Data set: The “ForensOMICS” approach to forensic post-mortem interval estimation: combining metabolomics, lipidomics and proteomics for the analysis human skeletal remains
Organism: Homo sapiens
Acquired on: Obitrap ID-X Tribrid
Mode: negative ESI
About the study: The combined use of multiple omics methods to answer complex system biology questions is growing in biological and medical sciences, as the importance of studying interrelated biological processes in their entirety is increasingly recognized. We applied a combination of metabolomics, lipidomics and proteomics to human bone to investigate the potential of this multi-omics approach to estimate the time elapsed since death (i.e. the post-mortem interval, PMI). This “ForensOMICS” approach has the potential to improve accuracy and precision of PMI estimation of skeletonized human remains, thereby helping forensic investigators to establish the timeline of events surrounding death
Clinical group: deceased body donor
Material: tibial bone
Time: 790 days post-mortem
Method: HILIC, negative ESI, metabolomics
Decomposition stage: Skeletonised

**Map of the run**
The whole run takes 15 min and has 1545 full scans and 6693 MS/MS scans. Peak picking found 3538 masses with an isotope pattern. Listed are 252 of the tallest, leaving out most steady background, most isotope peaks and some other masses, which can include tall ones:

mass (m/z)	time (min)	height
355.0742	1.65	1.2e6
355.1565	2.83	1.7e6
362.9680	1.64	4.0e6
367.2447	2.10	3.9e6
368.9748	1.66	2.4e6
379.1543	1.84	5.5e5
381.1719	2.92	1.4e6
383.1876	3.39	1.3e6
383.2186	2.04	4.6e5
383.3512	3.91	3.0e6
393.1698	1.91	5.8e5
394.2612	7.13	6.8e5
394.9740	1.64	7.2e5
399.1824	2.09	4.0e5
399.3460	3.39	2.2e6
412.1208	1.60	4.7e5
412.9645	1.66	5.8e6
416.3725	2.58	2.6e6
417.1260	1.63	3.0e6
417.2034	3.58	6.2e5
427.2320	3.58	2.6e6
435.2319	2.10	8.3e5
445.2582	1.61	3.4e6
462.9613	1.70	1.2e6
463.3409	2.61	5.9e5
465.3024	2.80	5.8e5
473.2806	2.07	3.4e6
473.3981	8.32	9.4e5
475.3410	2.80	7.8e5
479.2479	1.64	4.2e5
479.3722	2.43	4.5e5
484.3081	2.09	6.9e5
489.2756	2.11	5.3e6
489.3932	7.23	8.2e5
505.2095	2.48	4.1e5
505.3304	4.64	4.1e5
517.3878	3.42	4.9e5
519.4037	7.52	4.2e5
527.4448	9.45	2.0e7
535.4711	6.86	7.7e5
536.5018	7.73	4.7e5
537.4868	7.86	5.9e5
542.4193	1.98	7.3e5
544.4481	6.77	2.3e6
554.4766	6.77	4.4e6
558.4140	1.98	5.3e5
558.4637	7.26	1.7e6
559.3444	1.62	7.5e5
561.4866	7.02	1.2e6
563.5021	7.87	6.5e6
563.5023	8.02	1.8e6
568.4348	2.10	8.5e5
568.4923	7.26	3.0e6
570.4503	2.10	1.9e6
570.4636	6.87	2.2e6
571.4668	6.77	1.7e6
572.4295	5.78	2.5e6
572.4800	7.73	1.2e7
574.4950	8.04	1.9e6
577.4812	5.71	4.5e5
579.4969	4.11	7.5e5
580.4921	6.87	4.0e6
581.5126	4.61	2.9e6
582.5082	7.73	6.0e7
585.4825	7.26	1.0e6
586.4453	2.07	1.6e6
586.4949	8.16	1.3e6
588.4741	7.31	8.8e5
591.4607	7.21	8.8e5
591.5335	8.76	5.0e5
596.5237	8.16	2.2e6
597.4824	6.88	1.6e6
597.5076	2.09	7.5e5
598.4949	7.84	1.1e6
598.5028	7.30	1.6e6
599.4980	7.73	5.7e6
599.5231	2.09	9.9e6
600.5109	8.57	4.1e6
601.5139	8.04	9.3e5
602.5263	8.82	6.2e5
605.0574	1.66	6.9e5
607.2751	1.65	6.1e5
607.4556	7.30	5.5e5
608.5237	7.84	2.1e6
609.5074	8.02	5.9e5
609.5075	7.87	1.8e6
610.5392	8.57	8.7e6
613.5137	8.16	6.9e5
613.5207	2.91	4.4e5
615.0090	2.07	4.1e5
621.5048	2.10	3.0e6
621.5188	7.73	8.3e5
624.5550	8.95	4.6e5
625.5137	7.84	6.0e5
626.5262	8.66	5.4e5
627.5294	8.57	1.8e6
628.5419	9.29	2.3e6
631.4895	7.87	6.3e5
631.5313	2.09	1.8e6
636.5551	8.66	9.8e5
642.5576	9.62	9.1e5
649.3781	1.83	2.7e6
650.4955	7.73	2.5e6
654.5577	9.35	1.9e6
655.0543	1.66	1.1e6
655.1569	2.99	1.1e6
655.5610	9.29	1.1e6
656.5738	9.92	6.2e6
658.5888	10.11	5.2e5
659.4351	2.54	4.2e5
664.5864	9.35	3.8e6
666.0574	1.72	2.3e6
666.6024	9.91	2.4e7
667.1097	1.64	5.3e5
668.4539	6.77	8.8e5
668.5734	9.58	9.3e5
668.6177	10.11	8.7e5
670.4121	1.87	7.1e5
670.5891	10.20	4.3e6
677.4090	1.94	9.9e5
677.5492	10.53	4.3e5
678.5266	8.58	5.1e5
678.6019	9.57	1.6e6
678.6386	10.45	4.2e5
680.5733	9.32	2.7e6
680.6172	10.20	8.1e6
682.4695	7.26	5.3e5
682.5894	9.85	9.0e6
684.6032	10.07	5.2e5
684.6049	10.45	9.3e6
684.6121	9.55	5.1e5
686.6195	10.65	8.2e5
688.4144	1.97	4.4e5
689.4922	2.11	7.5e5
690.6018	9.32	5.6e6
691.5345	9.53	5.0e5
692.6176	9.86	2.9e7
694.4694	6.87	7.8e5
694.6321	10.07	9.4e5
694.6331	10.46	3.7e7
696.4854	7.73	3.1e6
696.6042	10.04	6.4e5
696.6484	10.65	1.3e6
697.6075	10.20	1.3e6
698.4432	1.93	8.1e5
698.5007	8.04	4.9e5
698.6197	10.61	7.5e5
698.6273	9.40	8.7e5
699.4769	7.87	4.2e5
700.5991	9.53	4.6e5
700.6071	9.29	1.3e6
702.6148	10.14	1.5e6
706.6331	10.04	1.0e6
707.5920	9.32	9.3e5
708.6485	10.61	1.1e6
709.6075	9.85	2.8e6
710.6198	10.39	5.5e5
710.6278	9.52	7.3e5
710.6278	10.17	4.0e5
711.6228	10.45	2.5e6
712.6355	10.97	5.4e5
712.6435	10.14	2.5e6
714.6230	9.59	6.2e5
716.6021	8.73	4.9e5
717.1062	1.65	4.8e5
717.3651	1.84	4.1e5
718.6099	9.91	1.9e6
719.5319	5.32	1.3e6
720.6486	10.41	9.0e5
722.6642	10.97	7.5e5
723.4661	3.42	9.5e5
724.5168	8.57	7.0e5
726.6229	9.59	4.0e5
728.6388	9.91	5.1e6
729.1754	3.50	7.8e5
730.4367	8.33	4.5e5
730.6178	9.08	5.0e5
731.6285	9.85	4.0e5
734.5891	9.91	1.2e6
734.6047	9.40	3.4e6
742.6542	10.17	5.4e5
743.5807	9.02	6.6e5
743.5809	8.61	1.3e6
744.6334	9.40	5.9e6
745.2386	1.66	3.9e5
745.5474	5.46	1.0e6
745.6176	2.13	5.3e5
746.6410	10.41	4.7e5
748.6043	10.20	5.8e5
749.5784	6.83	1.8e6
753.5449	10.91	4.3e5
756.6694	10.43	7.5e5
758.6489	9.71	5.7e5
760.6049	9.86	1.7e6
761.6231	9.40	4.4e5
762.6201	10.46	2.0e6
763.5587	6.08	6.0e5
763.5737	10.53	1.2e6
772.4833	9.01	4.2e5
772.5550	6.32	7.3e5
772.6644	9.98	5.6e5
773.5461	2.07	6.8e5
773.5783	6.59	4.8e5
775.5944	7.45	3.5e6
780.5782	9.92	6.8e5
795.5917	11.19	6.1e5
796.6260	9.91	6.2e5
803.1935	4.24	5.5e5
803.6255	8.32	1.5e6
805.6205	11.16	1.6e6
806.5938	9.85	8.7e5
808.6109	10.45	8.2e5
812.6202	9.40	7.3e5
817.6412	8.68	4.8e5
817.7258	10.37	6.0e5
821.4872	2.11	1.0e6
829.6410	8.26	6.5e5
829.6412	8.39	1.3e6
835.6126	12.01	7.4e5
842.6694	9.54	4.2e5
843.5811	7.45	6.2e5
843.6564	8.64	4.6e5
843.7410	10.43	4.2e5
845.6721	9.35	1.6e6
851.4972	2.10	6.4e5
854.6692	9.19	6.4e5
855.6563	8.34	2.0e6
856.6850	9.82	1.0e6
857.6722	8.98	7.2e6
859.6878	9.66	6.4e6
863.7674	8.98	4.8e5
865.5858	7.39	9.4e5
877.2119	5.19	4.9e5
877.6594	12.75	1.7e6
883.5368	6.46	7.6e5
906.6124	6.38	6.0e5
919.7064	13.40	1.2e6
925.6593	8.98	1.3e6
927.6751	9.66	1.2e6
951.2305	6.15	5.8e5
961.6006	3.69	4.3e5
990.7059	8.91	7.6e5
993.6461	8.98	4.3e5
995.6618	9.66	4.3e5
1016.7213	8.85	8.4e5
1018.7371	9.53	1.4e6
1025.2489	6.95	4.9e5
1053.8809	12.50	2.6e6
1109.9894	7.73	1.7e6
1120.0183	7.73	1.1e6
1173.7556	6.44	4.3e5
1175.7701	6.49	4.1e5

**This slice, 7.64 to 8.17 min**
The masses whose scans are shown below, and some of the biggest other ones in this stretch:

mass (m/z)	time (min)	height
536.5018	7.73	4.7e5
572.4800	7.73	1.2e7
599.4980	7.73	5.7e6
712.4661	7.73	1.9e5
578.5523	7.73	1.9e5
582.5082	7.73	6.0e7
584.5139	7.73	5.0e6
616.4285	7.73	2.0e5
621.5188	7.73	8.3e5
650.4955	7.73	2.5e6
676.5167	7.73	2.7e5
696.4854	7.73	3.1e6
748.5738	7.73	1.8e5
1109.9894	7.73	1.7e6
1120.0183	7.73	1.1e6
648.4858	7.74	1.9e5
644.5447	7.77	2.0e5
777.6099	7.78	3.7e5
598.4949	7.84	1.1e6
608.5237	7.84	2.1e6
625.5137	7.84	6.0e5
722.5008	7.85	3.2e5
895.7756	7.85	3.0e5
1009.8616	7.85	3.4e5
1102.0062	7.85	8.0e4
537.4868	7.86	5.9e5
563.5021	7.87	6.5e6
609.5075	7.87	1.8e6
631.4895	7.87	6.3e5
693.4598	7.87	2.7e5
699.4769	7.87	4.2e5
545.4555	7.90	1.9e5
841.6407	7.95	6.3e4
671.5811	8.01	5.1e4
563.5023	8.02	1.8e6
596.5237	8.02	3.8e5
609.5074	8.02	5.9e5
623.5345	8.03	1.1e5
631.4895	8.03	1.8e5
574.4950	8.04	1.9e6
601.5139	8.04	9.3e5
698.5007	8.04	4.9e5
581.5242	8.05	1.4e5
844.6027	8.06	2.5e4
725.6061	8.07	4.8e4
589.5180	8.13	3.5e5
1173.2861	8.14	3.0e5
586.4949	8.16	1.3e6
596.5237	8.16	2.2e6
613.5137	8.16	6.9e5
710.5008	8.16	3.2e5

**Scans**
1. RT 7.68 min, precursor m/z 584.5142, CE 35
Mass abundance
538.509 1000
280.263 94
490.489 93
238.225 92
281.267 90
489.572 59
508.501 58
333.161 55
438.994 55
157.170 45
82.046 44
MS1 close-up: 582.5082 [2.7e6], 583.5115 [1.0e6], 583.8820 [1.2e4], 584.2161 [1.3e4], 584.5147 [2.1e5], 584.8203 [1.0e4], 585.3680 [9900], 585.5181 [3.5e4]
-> Ion formula probably C35H68NO5-. The selected precursor is its M+2 isotope peak.

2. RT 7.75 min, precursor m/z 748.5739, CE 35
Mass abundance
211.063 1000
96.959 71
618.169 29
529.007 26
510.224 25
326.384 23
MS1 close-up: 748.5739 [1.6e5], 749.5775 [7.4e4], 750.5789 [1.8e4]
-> Ranked ion formulas (unconfirmed): C41H84NO6P2- 0.38.

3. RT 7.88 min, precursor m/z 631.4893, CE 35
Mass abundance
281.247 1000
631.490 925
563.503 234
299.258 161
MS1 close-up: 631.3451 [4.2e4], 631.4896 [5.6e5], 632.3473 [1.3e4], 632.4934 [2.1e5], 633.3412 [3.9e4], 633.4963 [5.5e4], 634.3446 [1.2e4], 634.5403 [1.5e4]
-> C37H68NaO6-; most likely C36H68O4 as [M-H+HCOONa]-. No structure assigned. This ion alone may not settle the call.
Peak formulas, by exact mass: 299.258 C18H35O3-; 631.490 C37H68NaO6- (precursor)

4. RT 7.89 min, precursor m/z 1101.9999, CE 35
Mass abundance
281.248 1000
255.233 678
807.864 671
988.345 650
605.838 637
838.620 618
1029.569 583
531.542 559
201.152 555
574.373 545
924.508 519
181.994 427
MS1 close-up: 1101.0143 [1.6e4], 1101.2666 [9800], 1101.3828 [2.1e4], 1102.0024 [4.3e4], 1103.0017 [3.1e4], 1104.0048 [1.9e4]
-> Ion formula probably C70H133O8-.

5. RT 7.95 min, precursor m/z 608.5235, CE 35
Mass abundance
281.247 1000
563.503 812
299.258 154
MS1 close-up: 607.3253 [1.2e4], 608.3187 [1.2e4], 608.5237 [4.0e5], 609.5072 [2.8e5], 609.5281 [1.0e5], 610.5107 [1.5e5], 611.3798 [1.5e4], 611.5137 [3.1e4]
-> The ion is C37H70NO5-. This scan alone may not settle the call.
Peak formulas, by exact mass: 281.247 C18H33O2-; 299.258 C18H35O3-; 563.503 C36H67O4- (loss of CH3NO)

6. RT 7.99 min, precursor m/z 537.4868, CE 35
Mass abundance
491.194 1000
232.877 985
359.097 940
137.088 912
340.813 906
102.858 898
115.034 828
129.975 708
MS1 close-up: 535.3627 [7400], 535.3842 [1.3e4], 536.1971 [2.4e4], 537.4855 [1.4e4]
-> The ion is C34H65O4-. This scan alone may not settle the call. Some main peaks are unassigned, so the spectrum may be mixed.

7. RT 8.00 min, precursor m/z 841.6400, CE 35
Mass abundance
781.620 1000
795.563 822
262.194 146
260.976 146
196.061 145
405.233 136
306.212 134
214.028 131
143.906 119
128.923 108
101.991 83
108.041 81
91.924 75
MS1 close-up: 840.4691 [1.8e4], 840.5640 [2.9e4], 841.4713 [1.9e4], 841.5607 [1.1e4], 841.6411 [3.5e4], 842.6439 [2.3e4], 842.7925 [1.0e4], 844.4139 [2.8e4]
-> [M+HCOO]- of SM 41:3;O2, C46H89N2O6P. This scan alone may not settle the call.
Peak formulas, by exact mass: 196.061 C9H10NO4-; 781.620 C45H86N2O6P- (loss of C2H4O2)

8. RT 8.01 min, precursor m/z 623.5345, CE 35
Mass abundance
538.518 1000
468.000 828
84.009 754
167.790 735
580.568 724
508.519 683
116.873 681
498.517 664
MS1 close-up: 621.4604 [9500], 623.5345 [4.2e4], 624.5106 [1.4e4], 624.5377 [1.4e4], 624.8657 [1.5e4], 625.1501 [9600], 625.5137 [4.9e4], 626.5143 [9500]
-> Likely inorganic or metal-containing ion.

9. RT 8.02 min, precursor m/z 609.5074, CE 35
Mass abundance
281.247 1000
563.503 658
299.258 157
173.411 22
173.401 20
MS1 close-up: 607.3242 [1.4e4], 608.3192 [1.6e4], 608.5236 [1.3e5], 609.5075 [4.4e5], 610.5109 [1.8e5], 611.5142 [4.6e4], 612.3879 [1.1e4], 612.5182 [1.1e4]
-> The ion is C37H69O6-. Class: Fatty Acyls.
Peak formulas, by exact mass: 281.247 C18H33O2-; 299.258 C18H35O3-; 563.503 C36H67O4- (loss of CH2O2)

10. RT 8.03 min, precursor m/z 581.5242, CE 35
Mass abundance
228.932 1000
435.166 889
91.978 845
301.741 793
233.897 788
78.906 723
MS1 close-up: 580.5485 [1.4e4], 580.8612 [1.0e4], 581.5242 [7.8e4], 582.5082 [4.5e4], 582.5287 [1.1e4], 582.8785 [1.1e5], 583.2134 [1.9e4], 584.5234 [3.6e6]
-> Likely inorganic or metal-containing ion.

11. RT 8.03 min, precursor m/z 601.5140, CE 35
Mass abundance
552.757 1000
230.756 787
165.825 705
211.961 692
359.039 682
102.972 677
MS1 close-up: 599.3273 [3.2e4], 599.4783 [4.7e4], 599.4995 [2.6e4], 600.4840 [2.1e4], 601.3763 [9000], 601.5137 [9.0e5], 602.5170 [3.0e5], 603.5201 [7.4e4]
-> Likely inorganic or metal-containing ion.

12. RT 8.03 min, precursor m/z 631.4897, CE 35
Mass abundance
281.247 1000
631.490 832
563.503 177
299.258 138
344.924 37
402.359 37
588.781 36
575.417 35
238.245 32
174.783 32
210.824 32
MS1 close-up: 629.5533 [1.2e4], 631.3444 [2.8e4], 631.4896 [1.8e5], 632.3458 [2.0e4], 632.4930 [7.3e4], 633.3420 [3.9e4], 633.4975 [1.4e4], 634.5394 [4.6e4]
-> Elutes with scan 9, and together they fit one molecule, C36H68O4, as [M+HCOO]- there and [M-H+HCOONa]- here. [M-H+HCOONa]- of C36H68O4; a weak lead is FAHFA 36:1, CCCCCCCCC=CCCCCCCCC(=O)OC(CCCCCCCCC)CCCCCCCC(=O)O or something close to it. This ion alone may not settle the call.
Peak formulas, by exact mass: 299.258 C18H35O3-; 631.490 C37H68NaO6- (precursor)

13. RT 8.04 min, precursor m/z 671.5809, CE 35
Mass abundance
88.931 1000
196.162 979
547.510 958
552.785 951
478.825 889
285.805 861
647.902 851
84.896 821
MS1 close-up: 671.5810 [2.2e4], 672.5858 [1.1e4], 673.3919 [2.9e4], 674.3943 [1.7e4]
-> Likely inorganic or metal-containing ion.

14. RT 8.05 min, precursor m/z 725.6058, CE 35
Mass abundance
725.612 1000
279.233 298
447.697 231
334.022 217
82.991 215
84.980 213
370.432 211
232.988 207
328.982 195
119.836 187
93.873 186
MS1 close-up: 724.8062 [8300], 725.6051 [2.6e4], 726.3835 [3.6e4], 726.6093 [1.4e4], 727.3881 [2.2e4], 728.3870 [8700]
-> Ion formula probably C47H81O5-. This scan alone may not settle the call. Some main peaks are unassigned, so the spectrum may be mixed.

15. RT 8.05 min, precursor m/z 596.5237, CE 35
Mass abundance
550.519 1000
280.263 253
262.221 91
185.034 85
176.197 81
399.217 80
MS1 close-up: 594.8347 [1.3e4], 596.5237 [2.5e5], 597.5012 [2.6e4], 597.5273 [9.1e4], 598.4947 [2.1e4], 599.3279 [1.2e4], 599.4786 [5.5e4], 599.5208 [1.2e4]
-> Ion formula probably C36H70NO5-.
Peak formulas, by exact mass: 280.263 C18H34NO-; 550.519 C35H68NO3- (loss of CH2O2)

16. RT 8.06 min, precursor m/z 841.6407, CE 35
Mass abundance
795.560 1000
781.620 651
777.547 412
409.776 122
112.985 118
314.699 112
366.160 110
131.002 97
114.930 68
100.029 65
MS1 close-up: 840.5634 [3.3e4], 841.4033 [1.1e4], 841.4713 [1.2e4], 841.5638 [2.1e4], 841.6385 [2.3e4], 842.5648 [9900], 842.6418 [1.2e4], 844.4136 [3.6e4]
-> The ion is C47H90N2O8P-. This scan alone may not settle the call. Some main peaks are unassigned, so the spectrum may be mixed. The spectrum may be mixed.

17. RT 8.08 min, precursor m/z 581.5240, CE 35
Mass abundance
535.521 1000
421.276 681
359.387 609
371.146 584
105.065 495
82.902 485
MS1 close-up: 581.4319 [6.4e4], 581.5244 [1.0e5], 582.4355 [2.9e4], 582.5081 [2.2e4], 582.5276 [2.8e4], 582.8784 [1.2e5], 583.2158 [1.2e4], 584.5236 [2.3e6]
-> Ion formula probably C35H69N2O4-.

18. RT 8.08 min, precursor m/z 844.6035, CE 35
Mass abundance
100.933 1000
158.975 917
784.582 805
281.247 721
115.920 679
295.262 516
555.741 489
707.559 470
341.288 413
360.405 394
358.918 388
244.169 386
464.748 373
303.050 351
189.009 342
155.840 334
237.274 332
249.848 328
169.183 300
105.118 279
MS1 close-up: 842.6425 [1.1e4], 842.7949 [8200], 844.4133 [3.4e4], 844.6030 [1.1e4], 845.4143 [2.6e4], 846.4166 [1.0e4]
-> Ion formula probably C46H87NO10P-. Some main peaks are unassigned, so the spectrum may be mixed. The spectrum may be mixed.

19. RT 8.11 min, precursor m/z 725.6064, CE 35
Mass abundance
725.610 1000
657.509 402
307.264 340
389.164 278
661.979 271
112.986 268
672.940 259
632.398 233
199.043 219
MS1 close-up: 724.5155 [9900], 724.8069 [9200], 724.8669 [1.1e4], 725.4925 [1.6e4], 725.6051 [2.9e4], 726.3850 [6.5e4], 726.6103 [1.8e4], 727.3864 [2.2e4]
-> Ion formula probably C47H81O5-. This scan alone may not settle the call. Some main peaks are unassigned, so the spectrum may be mixed.

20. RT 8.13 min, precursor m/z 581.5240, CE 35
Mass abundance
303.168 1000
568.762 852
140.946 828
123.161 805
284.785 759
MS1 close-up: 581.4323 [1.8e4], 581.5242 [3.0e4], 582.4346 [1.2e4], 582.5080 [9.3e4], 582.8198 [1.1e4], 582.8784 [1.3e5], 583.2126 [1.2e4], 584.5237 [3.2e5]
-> Ion formula probably C35H69N2O4-. This scan alone may not settle the call. Some main peaks are unassigned, so the spectrum may be mixed.

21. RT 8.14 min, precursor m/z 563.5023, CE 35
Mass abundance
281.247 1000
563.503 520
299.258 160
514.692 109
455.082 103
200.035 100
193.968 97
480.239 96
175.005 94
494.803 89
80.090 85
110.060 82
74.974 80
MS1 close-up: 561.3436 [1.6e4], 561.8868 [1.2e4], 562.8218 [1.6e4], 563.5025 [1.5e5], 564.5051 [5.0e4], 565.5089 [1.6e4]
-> Elutes with scan 12, and together they fit one molecule, C36H68O4, as [M-H+HCOONa]- there and [M-H]- here. So this ion is probably C36H67O4-.
Peak formulas, by exact mass: 281.247 C18H33O2-; 299.258 C18H35O3-; 563.503 C36H67O4- (precursor)

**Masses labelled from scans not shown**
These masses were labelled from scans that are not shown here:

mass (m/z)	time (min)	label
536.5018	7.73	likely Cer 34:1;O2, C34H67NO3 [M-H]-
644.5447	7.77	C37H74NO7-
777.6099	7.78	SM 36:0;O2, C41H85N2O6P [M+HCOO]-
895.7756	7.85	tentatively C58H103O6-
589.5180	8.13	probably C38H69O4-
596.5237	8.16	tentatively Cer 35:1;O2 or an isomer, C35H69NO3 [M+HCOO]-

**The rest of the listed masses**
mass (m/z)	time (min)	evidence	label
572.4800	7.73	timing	probably [M+Cl]- of the molecule that gives 536.5018 (likely Cer 34:1;O2)
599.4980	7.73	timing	probably [M+NO3]- of the molecule that gives 536.5018 (likely Cer 34:1;O2)
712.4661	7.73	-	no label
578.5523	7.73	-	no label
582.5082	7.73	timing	probably [M+HCOO]- of the molecule that gives 536.5018 (likely Cer 34:1;O2)
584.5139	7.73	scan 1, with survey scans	probably an isotope peak of 582.5082
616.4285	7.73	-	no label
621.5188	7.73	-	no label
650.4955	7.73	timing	probably [M+CF3COO]- of the molecule that gives 536.5018 (likely Cer 34:1;O2)
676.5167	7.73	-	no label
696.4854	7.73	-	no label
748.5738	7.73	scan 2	no label
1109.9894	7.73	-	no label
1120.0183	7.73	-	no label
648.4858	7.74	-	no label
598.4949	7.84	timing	probably [M+Cl]- of the molecule that gives 608.5237 (C36H69NO3)
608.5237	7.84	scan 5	probably C37H70NO5-, which with 598.4949 and 625.5137 fits [M+HCOO]- of C36H69NO3
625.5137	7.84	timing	probably [M+NO3]- of the molecule that gives 608.5237 (C36H69NO3)
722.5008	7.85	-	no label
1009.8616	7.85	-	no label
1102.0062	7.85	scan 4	tentatively C70H133O8-
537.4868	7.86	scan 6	probably C34H65O4- (the spectrum may be mixed)
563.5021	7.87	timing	probably [M-H]- of the molecule that gives 631.4895 (C36H68O4)
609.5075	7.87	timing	probably [M+HCOO]- of the molecule that gives 631.4895 (C36H68O4)
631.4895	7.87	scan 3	probably C36H68O4 [M-H+HCOONa]-
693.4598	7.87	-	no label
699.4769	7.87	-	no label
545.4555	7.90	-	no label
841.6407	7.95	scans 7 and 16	likely SM 41:3;O2, C46H89N2O6P [M+HCOO]-
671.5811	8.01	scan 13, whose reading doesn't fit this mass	no label
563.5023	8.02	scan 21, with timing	probably [M-H]- of the molecule that gives 631.4895 (tentatively FAHFA 36:1 or an isomer)
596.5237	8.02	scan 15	tentatively C36H70NO5-
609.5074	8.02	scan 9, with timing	probably [M+HCOO]- of the molecule that gives 631.4895 (tentatively FAHFA 36:1 or an isomer)
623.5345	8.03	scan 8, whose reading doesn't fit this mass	no label
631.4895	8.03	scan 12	tentatively FAHFA 36:1 or an isomer, C36H68O4 [M-H+HCOONa]-
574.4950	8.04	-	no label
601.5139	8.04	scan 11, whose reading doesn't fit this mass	no label
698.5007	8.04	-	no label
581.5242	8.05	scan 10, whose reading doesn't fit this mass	no label
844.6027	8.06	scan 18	tentatively C46H87NO10P- (the spectrum may be mixed)
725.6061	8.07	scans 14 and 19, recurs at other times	tentatively C47H81O5- (the spectrum may be mixed) (perhaps background, or a peak's tail)
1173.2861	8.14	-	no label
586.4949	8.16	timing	probably [M+Cl]- of the molecule that gives 596.5237 (tentatively Cer 35:1;O2 or an isomer)
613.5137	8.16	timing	probably [M+NO3]- of the molecule that gives 596.5237 (tentatively Cer 35:1;O2 or an isomer)
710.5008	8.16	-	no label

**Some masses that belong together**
- At 7.73 min, 5 masses probably come from one molecule, likely Cer 34:1;O2 (C34H67NO3): 536.5018 [M-H]-, 582.5082 [M+HCOO]-, 572.4800 [M+Cl]-, 599.4980 [M+NO3]- and 650.4955 [M+CF3COO]-.
- At 7.84 min, 3 masses probably come from one molecule, C36H69NO3: 608.5237 [M+HCOO]-, 598.4949 [M+Cl]- and 625.5137 [M+NO3]-.
- At 7.87 min, 3 masses probably come from one molecule, C36H68O4: 631.4895 [M-H+HCOONa]-, 563.5021 [M-H]- and 609.5075 [M+HCOO]-.
- At 8.03 min, 3 masses probably come from one molecule, tentatively FAHFA 36:1 or an isomer (C36H68O4): 631.4895 [M-H+HCOONa]-, 563.5023 [M-H]- and 609.5074 [M+HCOO]-.
- At 8.16 min, 3 masses probably come from one molecule, tentatively Cer 35:1;O2 or an isomer (C35H69NO3): 596.5237 [M+HCOO]-, 586.4949 [M+Cl]- and 613.5137 [M+NO3]-.